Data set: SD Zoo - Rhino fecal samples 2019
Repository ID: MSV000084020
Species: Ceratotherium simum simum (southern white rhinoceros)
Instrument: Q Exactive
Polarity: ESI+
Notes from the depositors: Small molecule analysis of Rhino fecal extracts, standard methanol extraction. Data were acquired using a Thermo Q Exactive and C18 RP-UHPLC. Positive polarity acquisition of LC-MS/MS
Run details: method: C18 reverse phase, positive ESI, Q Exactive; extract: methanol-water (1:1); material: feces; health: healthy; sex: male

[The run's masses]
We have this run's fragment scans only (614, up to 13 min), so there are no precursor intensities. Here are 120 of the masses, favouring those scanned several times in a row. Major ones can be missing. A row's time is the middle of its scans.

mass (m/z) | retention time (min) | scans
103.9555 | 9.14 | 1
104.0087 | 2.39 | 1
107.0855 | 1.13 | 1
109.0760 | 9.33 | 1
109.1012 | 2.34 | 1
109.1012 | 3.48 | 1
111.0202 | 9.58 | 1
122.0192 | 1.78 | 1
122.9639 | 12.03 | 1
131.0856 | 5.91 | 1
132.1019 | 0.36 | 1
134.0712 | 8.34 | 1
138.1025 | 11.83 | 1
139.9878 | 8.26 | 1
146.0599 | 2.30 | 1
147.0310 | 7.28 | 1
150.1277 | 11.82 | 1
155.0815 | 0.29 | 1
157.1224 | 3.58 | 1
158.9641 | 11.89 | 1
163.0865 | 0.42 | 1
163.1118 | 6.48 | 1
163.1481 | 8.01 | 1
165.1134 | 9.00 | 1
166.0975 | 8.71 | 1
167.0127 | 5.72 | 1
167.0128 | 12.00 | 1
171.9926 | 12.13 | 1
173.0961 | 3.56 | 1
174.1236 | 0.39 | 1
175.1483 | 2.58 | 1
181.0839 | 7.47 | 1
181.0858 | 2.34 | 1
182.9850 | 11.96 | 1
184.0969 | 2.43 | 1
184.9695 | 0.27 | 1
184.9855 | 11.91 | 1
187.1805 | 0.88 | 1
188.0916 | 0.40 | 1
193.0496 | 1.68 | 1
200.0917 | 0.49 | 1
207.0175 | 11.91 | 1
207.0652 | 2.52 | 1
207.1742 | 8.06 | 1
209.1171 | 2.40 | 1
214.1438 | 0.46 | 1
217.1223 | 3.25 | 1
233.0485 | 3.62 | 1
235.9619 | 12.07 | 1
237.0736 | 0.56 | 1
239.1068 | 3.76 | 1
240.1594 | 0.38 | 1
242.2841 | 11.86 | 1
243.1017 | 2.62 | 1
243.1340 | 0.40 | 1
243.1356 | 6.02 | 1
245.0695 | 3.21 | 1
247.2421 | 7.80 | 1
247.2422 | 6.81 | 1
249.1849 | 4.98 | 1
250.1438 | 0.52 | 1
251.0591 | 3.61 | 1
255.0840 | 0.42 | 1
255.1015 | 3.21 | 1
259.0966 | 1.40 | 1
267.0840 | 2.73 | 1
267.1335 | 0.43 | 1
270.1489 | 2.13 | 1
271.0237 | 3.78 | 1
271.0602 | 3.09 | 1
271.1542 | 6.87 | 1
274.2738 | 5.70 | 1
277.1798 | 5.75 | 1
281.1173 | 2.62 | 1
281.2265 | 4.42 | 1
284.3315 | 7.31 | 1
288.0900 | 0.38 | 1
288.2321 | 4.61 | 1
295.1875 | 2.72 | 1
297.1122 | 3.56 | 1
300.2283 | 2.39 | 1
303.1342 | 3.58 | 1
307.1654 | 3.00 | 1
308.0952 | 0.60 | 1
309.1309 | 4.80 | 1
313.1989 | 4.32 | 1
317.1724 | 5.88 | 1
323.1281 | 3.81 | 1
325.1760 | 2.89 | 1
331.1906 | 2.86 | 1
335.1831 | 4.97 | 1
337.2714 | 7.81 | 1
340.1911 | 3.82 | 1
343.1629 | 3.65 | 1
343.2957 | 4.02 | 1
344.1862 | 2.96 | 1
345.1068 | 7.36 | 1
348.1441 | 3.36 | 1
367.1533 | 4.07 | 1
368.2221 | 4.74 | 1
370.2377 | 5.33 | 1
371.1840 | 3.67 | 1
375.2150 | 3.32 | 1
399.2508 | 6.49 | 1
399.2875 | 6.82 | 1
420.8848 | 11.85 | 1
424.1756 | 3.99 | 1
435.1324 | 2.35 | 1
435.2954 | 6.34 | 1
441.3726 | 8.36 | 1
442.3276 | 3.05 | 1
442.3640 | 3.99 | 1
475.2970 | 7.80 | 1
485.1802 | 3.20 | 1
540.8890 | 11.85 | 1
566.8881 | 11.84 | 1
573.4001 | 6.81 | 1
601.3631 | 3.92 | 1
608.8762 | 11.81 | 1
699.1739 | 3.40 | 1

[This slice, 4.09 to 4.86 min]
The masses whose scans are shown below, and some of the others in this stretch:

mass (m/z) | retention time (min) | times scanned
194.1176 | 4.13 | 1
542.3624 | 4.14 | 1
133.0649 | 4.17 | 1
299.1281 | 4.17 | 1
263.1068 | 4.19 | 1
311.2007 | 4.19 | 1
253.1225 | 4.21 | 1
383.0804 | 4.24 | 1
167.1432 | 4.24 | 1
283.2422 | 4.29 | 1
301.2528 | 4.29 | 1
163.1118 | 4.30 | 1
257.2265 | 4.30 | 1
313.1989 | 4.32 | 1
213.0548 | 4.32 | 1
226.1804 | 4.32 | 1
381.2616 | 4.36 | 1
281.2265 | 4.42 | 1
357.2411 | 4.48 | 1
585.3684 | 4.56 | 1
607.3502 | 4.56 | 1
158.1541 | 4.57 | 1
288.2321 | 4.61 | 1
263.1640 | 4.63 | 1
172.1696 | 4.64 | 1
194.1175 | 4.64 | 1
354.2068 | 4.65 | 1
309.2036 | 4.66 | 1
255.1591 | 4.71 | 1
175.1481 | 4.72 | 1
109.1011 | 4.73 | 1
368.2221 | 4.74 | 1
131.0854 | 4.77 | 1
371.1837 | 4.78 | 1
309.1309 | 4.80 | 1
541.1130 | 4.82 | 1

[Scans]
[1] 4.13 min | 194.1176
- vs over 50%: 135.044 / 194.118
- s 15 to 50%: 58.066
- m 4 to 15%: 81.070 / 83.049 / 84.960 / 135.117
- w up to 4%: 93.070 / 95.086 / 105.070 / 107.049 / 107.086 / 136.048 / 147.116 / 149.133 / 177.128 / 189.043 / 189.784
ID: Composition C11H16NO2+; not identified further. (p = 1.00).
Assigned peaks:
58.066 C3H8N+
81.070 C6H9+
83.049 C5H7O+
93.070 C7H9+
95.086 C7H11+ (C4H5NO2 lost)
107.086 C8H11+ (C3H5NO2 lost)
135.044 C8H7O2+ (C3H9N lost)
135.117 C10H15+ (CHNO2 lost)
194.118 C11H16NO2+ precursor

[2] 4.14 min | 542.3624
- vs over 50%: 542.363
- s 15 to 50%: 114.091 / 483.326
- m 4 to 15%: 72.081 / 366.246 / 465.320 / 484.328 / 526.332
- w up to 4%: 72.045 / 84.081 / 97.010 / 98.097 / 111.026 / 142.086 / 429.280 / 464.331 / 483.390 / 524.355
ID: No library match. Ranked ion formulas (unconfirmed): C28H52N3O5S+, score 0.14. Fragments with one fitting formula: 142.086 C7H12NO2+, 114.091 C6H12NO+, 98.097 C6H12N+, 84.081 C5H10N+, 72.081 C4H10N+, 72.045 C3H6NO+.

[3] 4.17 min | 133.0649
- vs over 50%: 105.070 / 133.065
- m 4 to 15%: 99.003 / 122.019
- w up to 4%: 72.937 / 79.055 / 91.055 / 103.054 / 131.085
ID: Composition C9H9O+; not identified further. (p = 1.00).
Assigned peaks:
79.055 C6H7+ (C3H2O lost)
91.055 C7H7+ (C2H2O lost)
103.054 C8H7+ (CH2O lost)
105.070 C8H9+ (CO lost)
133.065 C9H9O+ precursor

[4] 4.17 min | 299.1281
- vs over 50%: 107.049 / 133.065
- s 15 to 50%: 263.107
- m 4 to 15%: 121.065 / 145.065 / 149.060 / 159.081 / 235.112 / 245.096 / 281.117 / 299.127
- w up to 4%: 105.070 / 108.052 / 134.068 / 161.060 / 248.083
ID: Enterolactone, C18H18O4, [M+H]+, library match (level 2). SMILES O=C1OCC(Cc2cccc(O)c2)C1Cc1cccc(O)c1.
Assigned peaks:
105.070 C8H9+
107.049 C7H7O+ (piece *Cc1cccc(O)c1)
121.065 C8H9O+
133.065 C9H9O+
145.065 C10H9O+
149.060 C9H9O2+
159.081 C11H11O+
161.060 C10H9O2+
235.112 C17H15O+ (CH2O2 + H2O lost)
245.096 C18H13O+ (3 H2O lost)
263.107 C18H15O2+ (2 H2O lost)
281.117 C18H17O3+ (H2O lost)
299.127 C18H19O4+ precursor

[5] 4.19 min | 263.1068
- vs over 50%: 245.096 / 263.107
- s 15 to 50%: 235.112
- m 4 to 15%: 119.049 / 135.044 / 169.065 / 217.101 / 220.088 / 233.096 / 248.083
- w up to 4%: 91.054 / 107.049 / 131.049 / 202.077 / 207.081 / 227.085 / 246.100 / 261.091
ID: Appears at about the same time as scan 4, and the two masses fit one molecule, C18H18O4, as [M+H]+ there and [M+H-2H2O]+ here. That would make the ion C18H15O2+.
Assigned peaks:
91.054 C7H7+
107.049 C7H7O+
119.049 C8H7O+
131.049 C9H7O+
135.044 C8H7O2+
169.065 C12H9O+ (C6H6O lost)
207.081 C15H11O+ (C3H4O lost)
217.101 C17H13+ (CH2O2 lost)
227.085 C18H11+ (2 H2O lost)
233.096 C17H13O+ (CH2O lost)
235.112 C17H15O+ (CO lost)
245.096 C18H13O+ (H2O lost)
248.083 C17H12O2+•
263.107 C18H15O2+ precursor

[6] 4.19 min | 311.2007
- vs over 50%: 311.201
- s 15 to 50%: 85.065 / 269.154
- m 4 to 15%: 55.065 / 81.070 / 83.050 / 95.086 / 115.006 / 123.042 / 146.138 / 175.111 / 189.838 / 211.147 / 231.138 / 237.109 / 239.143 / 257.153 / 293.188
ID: Ion formula probably C21H27O2+. (p = 0.89).
Assigned peaks:
81.070 C6H9+
83.050 C5H7O+
85.065 C5H9O+
95.086 C7H11+
231.138 C15H19O2+ (C6H8 lost)
239.143 C17H19O+ (C4H8O lost)
257.153 C17H21O2+ (C4H6 lost)
269.154 C18H21O2+ (C3H6 lost)
311.201 C21H27O2+ precursor

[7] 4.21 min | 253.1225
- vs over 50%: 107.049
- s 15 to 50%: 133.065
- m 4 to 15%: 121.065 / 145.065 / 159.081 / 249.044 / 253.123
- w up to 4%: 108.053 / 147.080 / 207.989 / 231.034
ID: Composition C17H17O2+; not identified further. (p = 1.00).
Candidates for C17H16O2 [M+H]+, with the chance of each:
5% 2,2'-spirobi[1,3-dihydroindene]-5,5'-diol, Oc1ccc2c(c1)CC1(C2)Cc2ccc(O)cc2C1
4% 1,5-bis(4-hydroxyphenyl)-1,4-pentadiene, Oc1ccc(C=CCC=Cc2ccc(O)cc2)cc1
3% Oc1ccc(CC2CC=Cc3cc(O)ccc32)cc1
88% none of these
Assigned peaks:
107.049 C7H7O+
121.065 C8H9O+
133.065 C9H9O+
145.065 C10H9O+
159.081 C11H11O+ (C6H6O lost)
253.123 C17H17O2+ precursor

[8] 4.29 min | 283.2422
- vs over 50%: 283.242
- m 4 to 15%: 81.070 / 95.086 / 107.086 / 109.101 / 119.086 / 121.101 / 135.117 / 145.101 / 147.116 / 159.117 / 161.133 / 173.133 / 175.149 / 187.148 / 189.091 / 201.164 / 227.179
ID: Composition C21H31+; not identified further. (p = 0.95).
Candidates for C21H34O2 [M+H-2H2O]+, with the chance of each:
16% C=CC1CCC2C3C(O)CC4CC(O)CCC4(C)C3CCC12C
9% C=CC1CCC2C3CCC4CC(O)CCC4(C)C3CC(O)C12C
75% none of these
Assigned peaks:
81.070 C6H9+
95.086 C7H11+
107.086 C8H11+
109.101 C8H13+
119.086 C9H11+
121.101 C9H13+
135.117 C10H15+
145.101 C11H13+
147.116 C11H15+
159.117 C12H15+
161.133 C12H17+
173.133 C13H17+
175.149 C13H19+
187.148 C14H19+ (C7H12 lost)
201.164 C15H21+ (C6H10 lost)
227.179 C17H23+ (C4H8 lost)
283.242 C21H31+ precursor

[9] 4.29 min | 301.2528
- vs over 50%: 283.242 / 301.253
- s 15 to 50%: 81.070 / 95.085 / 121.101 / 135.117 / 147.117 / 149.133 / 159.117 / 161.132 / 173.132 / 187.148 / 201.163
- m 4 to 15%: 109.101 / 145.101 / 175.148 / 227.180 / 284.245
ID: Composition C21H33O+; not identified further. (p = 1.00).
Assigned peaks:
81.070 C6H9+
95.085 C7H11+
109.101 C8H13+
121.101 C9H13+
135.117 C10H15+
145.101 C11H13+
147.117 C11H15+
149.133 C11H17+
159.117 C12H15+
161.132 C12H17+
173.132 C13H17+
175.148 C13H19+
187.148 C14H19+
201.163 C15H21+
227.180 C17H23+ (C4H10O lost)
283.242 C21H31+ (H2O lost)
301.253 C21H33O+ precursor

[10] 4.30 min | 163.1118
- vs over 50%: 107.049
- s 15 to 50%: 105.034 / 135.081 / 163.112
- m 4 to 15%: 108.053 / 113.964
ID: Composition C11H15O+; not identified further. (p = 1.00).
Assigned peaks:
105.034 C7H5O+ (C4H10 lost)
107.049 C7H7O+ (C4H8 lost)
135.081 C9H11O+ (C2H4 lost)
163.112 C11H15O+ precursor

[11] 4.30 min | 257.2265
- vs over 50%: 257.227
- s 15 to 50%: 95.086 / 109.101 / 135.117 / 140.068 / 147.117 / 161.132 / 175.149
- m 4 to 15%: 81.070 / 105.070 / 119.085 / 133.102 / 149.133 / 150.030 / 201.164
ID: Composition C19H29+; not identified further. (p = 1.00).
Assigned peaks:
81.070 C6H9+
95.086 C7H11+
105.070 C8H9+
109.101 C8H13+
119.085 C9H11+
133.102 C10H13+
135.117 C10H15+
147.117 C11H15+
149.133 C11H17+
161.132 C12H17+ (C7H12 lost)
175.149 C13H19+ (C6H10 lost)
201.164 C15H21+ (C4H8 lost)
257.227 C19H29+ precursor

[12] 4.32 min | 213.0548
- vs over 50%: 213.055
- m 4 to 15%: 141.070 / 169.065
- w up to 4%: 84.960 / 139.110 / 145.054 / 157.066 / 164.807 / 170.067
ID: Likely urolithin B, O=c1oc2cc(O)ccc2c2ccccc12 (C13H8O3, [M+H]+). (p = 0.84).
Candidates for C13H8O3 [M+H]+, with the chance of each:
84% urolithin B, O=c1oc2cc(O)ccc2c2ccccc12
16% none of these
Assigned peaks:
141.070 C11H9+ (C2O3 lost)
169.065 C12H9O+ (CO2 lost)
213.055 C13H9O3+ precursor

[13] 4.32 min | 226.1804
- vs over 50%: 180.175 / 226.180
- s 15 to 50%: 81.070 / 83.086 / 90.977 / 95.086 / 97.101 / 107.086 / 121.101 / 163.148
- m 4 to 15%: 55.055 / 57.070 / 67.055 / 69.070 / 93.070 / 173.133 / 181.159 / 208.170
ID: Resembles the [M+H-H2O]+ spectrum of FA 13:1;O2 (m/z 227.1642); the precursor differs by +HN -O. (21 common, 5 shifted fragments) That gives C13H24NO2+. Probably O replaced by NH (such as acid to amide); the site is not known. The scaffold is a hypothesis.
Assigned peaks:
55.055 C4H7+
57.070 C4H9+
67.055 C5H7+
69.070 C5H9+
81.070 C6H9+
83.086 C6H11+
93.070 C7H9+
95.086 C7H11+
97.101 C7H13+
107.086 C8H11+
121.101 C9H13+
163.148 C12H19+ (CH5NO2 lost)
180.175 C12H22N+ (CH2O2 lost)
181.159 C12H21O+ (CH3NO lost)
226.180 C13H24NO2+ precursor

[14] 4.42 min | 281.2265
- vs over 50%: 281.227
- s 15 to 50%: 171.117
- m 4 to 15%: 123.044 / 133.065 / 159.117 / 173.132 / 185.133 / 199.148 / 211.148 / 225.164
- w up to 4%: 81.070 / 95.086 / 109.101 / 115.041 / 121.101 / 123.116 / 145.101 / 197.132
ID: Ion formula probably C21H29+. The call may need more than this one scan. (p = 0.70).
Assigned peaks:
81.070 C6H9+
95.086 C7H11+
109.101 C8H13+
121.101 C9H13+
123.116 C9H15+
145.101 C11H13+
159.117 C12H15+
171.117 C13H15+
173.132 C13H17+
185.133 C14H17+ (C7H12 lost)
197.132 C15H17+ (C6H12 lost)
199.148 C15H19+ (C6H10 lost)
211.148 C16H19+ (C5H10 lost)
225.164 C17H21+ (C4H8 lost)
281.227 C21H29+ precursor

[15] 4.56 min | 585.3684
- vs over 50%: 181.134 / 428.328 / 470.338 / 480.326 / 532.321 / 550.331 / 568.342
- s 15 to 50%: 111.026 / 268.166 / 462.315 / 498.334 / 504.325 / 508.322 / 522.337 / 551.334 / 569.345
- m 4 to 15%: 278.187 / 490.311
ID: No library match. Ranked ion formulas (unconfirmed): C29H53N4O6S+, score 0.44. Neutral losses: NH3 to 568.342, H2O + NH3 to 550.331.

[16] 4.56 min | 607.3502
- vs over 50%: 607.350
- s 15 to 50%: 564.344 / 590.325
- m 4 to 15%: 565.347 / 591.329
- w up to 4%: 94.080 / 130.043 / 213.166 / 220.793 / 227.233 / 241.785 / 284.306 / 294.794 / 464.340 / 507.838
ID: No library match. Ranked ion formulas (unconfirmed): C29H52N4NaO6S+, score 0.98. Top candidate: [M+Na]+ of C29H52N4O6S. Under C29H52N4NaO6S+: fragment formulas: 590.325 C29H49N3NaO6S+, 564.344 C28H51N3NaO5S+, 464.340 C24H50NO5S+, 284.306 C17H38N3+, 130.043 C4H8N3S+. Neutral losses: NH3 to 590.325, HNCO to 564.344.

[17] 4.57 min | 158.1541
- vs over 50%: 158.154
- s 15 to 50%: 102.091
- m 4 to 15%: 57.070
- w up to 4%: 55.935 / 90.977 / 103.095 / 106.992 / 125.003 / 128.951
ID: Ion C9H20NO+, likely [M+H]+ of C9H19NO; structure open. (p = 0.97).
Assigned peaks:
57.070 C4H9+
102.091 C5H12NO+ (C4H8 lost)
158.154 C9H20NO+ precursor

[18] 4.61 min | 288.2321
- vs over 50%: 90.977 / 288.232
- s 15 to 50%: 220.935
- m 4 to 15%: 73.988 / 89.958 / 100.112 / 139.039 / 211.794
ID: Ion formula probably C19H30NO+. Some main peaks are unassigned, so the spectrum may be mixed.

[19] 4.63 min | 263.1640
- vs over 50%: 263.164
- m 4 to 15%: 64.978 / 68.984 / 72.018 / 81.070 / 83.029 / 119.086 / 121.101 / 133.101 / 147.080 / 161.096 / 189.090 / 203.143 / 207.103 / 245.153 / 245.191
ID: Composition C16H23O3+; not identified further. (p = 0.96).
Assigned peaks:
81.070 C6H9+
119.086 C9H11+
121.101 C9H13+
133.101 C10H13+
147.080 C10H11O+
161.096 C11H13O+
189.090 C12H13O2+ (C4H10O lost)
203.143 C14H19O+ (C2H4O2 lost)
245.153 C16H21O2+ (H2O lost)
263.164 C16H23O3+ precursor

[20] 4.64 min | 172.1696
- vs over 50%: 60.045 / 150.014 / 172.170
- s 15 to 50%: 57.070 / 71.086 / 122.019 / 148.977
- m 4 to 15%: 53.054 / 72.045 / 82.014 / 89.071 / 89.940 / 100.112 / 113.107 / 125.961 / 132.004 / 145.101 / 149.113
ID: Ion C10H22NO+, likely [M+H]+ of C10H21NO; structure open. (p = 0.97).
Candidates for C10H21NO [M+H]+, with the chance of each:
10% N-octan-3-ylacetamide, CCCCCC(CC)NC(C)=O
90% none of these
Assigned peaks:
57.070 C4H9+
60.045 C2H6NO+
71.086 C5H11+
72.045 C3H6NO+
100.112 C6H14N+ (C4H8O lost)
172.170 C10H22NO+ precursor

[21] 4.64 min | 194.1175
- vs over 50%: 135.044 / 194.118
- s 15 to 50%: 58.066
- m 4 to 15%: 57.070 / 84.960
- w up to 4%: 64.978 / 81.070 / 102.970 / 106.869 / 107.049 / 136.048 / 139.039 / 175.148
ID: Composition C11H16NO2+; not identified further. (p = 1.00).
Candidates for C11H16NO2 [M]+, with the chance of each:
32% (4-carboxyphenyl)methyl-trimethylazanium, C[N+](C)(C)Cc1ccc(C(=O)O)cc1
5% (3-carboxyphenyl)methyl-trimethylazanium, C[N+](C)(C)Cc1cccc(C(=O)O)c1
63% none of these
Assigned peaks:
57.070 C4H9+
58.066 C3H8N+
107.049 C7H7O+ (C4H9NO lost)
135.044 C8H7O2+ (C3H9N lost)
194.118 C11H16NO2+ precursor

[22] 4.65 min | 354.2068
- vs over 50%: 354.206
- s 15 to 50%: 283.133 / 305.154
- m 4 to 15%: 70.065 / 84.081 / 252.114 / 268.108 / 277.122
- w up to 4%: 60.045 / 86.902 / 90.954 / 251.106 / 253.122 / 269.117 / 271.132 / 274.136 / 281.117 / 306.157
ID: Composition C22H28NO3+; not identified further. (p = 0.98).
Assigned peaks:
60.045 C2H6NO+
70.065 C4H8N+
84.081 C5H10N+
253.122 C17H17O2+
269.117 C17H17O3+ (C5H11N lost)
271.132 C17H19O3+ (C5H9N lost)
274.136 C20H18O+•
277.122 C19H17O2+
281.117 C18H17O3+ (C4H11N lost)
283.133 C18H19O3+ (C4H9N lost)
305.154 C21H21O2+
354.206 C22H28NO3+ precursor

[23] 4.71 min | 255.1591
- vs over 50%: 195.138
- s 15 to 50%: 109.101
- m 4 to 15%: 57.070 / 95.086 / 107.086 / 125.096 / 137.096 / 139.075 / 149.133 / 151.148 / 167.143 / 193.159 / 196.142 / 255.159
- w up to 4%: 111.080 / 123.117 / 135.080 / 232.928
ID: Ion C14H23O4+, likely [M+H]+ of C14H22O4; structure open. (p = 0.91).
Assigned peaks:
57.070 C4H9+
95.086 C7H11+
107.086 C8H11+
109.101 C8H13+
125.096 C8H13O+
137.096 C9H13O+
139.075 C8H11O2+
149.133 C11H17+
151.148 C11H19+
167.143 C11H19O+ (C3H4O3 lost)
193.159 C13H21O+ (CH2O3 lost)
195.138 C12H19O2+ (C2H4O2 lost)
255.159 C14H23O4+ precursor

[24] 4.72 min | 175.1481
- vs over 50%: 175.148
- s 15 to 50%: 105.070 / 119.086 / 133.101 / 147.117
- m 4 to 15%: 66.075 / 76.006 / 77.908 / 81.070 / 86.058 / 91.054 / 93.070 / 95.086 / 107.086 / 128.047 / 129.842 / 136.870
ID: Composition C13H19+; not identified further. (p = 1.00).
Candidates for C13H20O [M+H-H2O]+, with the chance of each:
12% 2,5,5-trimethyl-1,3,6,7-tetrahydronaphthalen-2-ol, CC1(O)CC=C2C(=CCCC2(C)C)C1
3% CC1=CC2=CC(O)CC(C)(C)C2CC1 (in silico)
85% none of these
Assigned peaks:
81.070 C6H9+ (C7H10 lost)
91.054 C7H7+ (C6H12 lost)
93.070 C7H9+ (C6H10 lost)
95.086 C7H11+ (C6H8 lost)
105.070 C8H9+ (C5H10 lost)
107.086 C8H11+ (C5H8 lost)
119.086 C9H11+ (C4H8 lost)
133.101 C10H13+ (C3H6 lost)
147.117 C11H15+ (C2H4 lost)
175.148 C13H19+ precursor

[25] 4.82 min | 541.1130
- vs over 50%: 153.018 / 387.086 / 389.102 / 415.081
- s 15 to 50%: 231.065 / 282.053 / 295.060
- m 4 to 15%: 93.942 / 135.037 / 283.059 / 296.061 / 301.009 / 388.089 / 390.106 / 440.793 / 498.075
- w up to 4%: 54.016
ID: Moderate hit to Volkensiflavone, O=C1c2c(O)cc(O)cc2OC(c2ccc(O)cc2)C1c1c(O)cc(O)c2c(=O)cc(-c3ccc(O)cc3)oc12; C30H20O10 as [M+H]+. The formula is firmer than the structure.
Assigned peaks:
153.018 C7H5O4+
231.065 C13H11O4+
295.060 C17H11O5+
387.086 C23H15O6+
389.102 C23H17O6+
415.081 C24H15O7+

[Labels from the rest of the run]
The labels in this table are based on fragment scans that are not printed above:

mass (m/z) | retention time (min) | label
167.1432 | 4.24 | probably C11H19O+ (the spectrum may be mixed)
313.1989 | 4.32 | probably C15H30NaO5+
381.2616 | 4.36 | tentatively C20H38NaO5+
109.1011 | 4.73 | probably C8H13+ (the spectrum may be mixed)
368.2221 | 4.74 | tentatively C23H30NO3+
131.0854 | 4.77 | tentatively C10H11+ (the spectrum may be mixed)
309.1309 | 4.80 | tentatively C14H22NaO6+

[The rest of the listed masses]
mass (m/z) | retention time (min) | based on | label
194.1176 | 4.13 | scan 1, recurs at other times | C11H16NO2+ (perhaps background, or a peak's tail)
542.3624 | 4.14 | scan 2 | unknown
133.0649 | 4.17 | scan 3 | C9H9O+
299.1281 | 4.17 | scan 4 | putatively Enterolactone, C18H18O4 [M+H]+
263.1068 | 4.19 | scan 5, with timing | probably [M+H-2H2O]+ of the molecule that gives 299.1281 (putatively Enterolactone)
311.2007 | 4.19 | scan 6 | tentatively C21H27O2+
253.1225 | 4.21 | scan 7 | C17H17O2+
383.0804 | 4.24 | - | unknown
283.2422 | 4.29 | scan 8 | C21H31+
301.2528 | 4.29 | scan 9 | C21H33O+
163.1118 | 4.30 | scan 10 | C11H15O+
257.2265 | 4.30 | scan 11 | C19H29+
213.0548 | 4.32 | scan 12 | likely urolithin B, C13H8O3 [M+H]+
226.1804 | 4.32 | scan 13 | C13H24NO2+
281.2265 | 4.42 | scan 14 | tentatively C21H29+
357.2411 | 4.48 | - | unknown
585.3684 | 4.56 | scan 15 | unknown
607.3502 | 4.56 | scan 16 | unknown
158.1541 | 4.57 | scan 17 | probably C9H19NO [M+H]+
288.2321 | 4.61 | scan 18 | tentatively C19H30NO+ (the spectrum may be mixed)
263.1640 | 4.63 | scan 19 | C16H23O3+
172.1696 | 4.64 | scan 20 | probably C10H21NO [M+H]+
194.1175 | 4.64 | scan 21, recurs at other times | C11H16NO2+ (perhaps background, or a peak's tail)
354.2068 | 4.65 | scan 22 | C22H28NO3+
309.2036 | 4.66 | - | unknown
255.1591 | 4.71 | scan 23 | probably C14H22O4 [M+H]+
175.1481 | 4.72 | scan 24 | C13H19+
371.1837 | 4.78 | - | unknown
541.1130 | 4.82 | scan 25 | tentatively Volkensiflavone or an isomer, C30H20O10 [M+H]+

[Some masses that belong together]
- At 4.17 min, 2 masses probably come from one molecule, putatively Enterolactone (C18H18O4): 299.1281 [M+H]+ and 263.1068 [M+H-2H2O]+.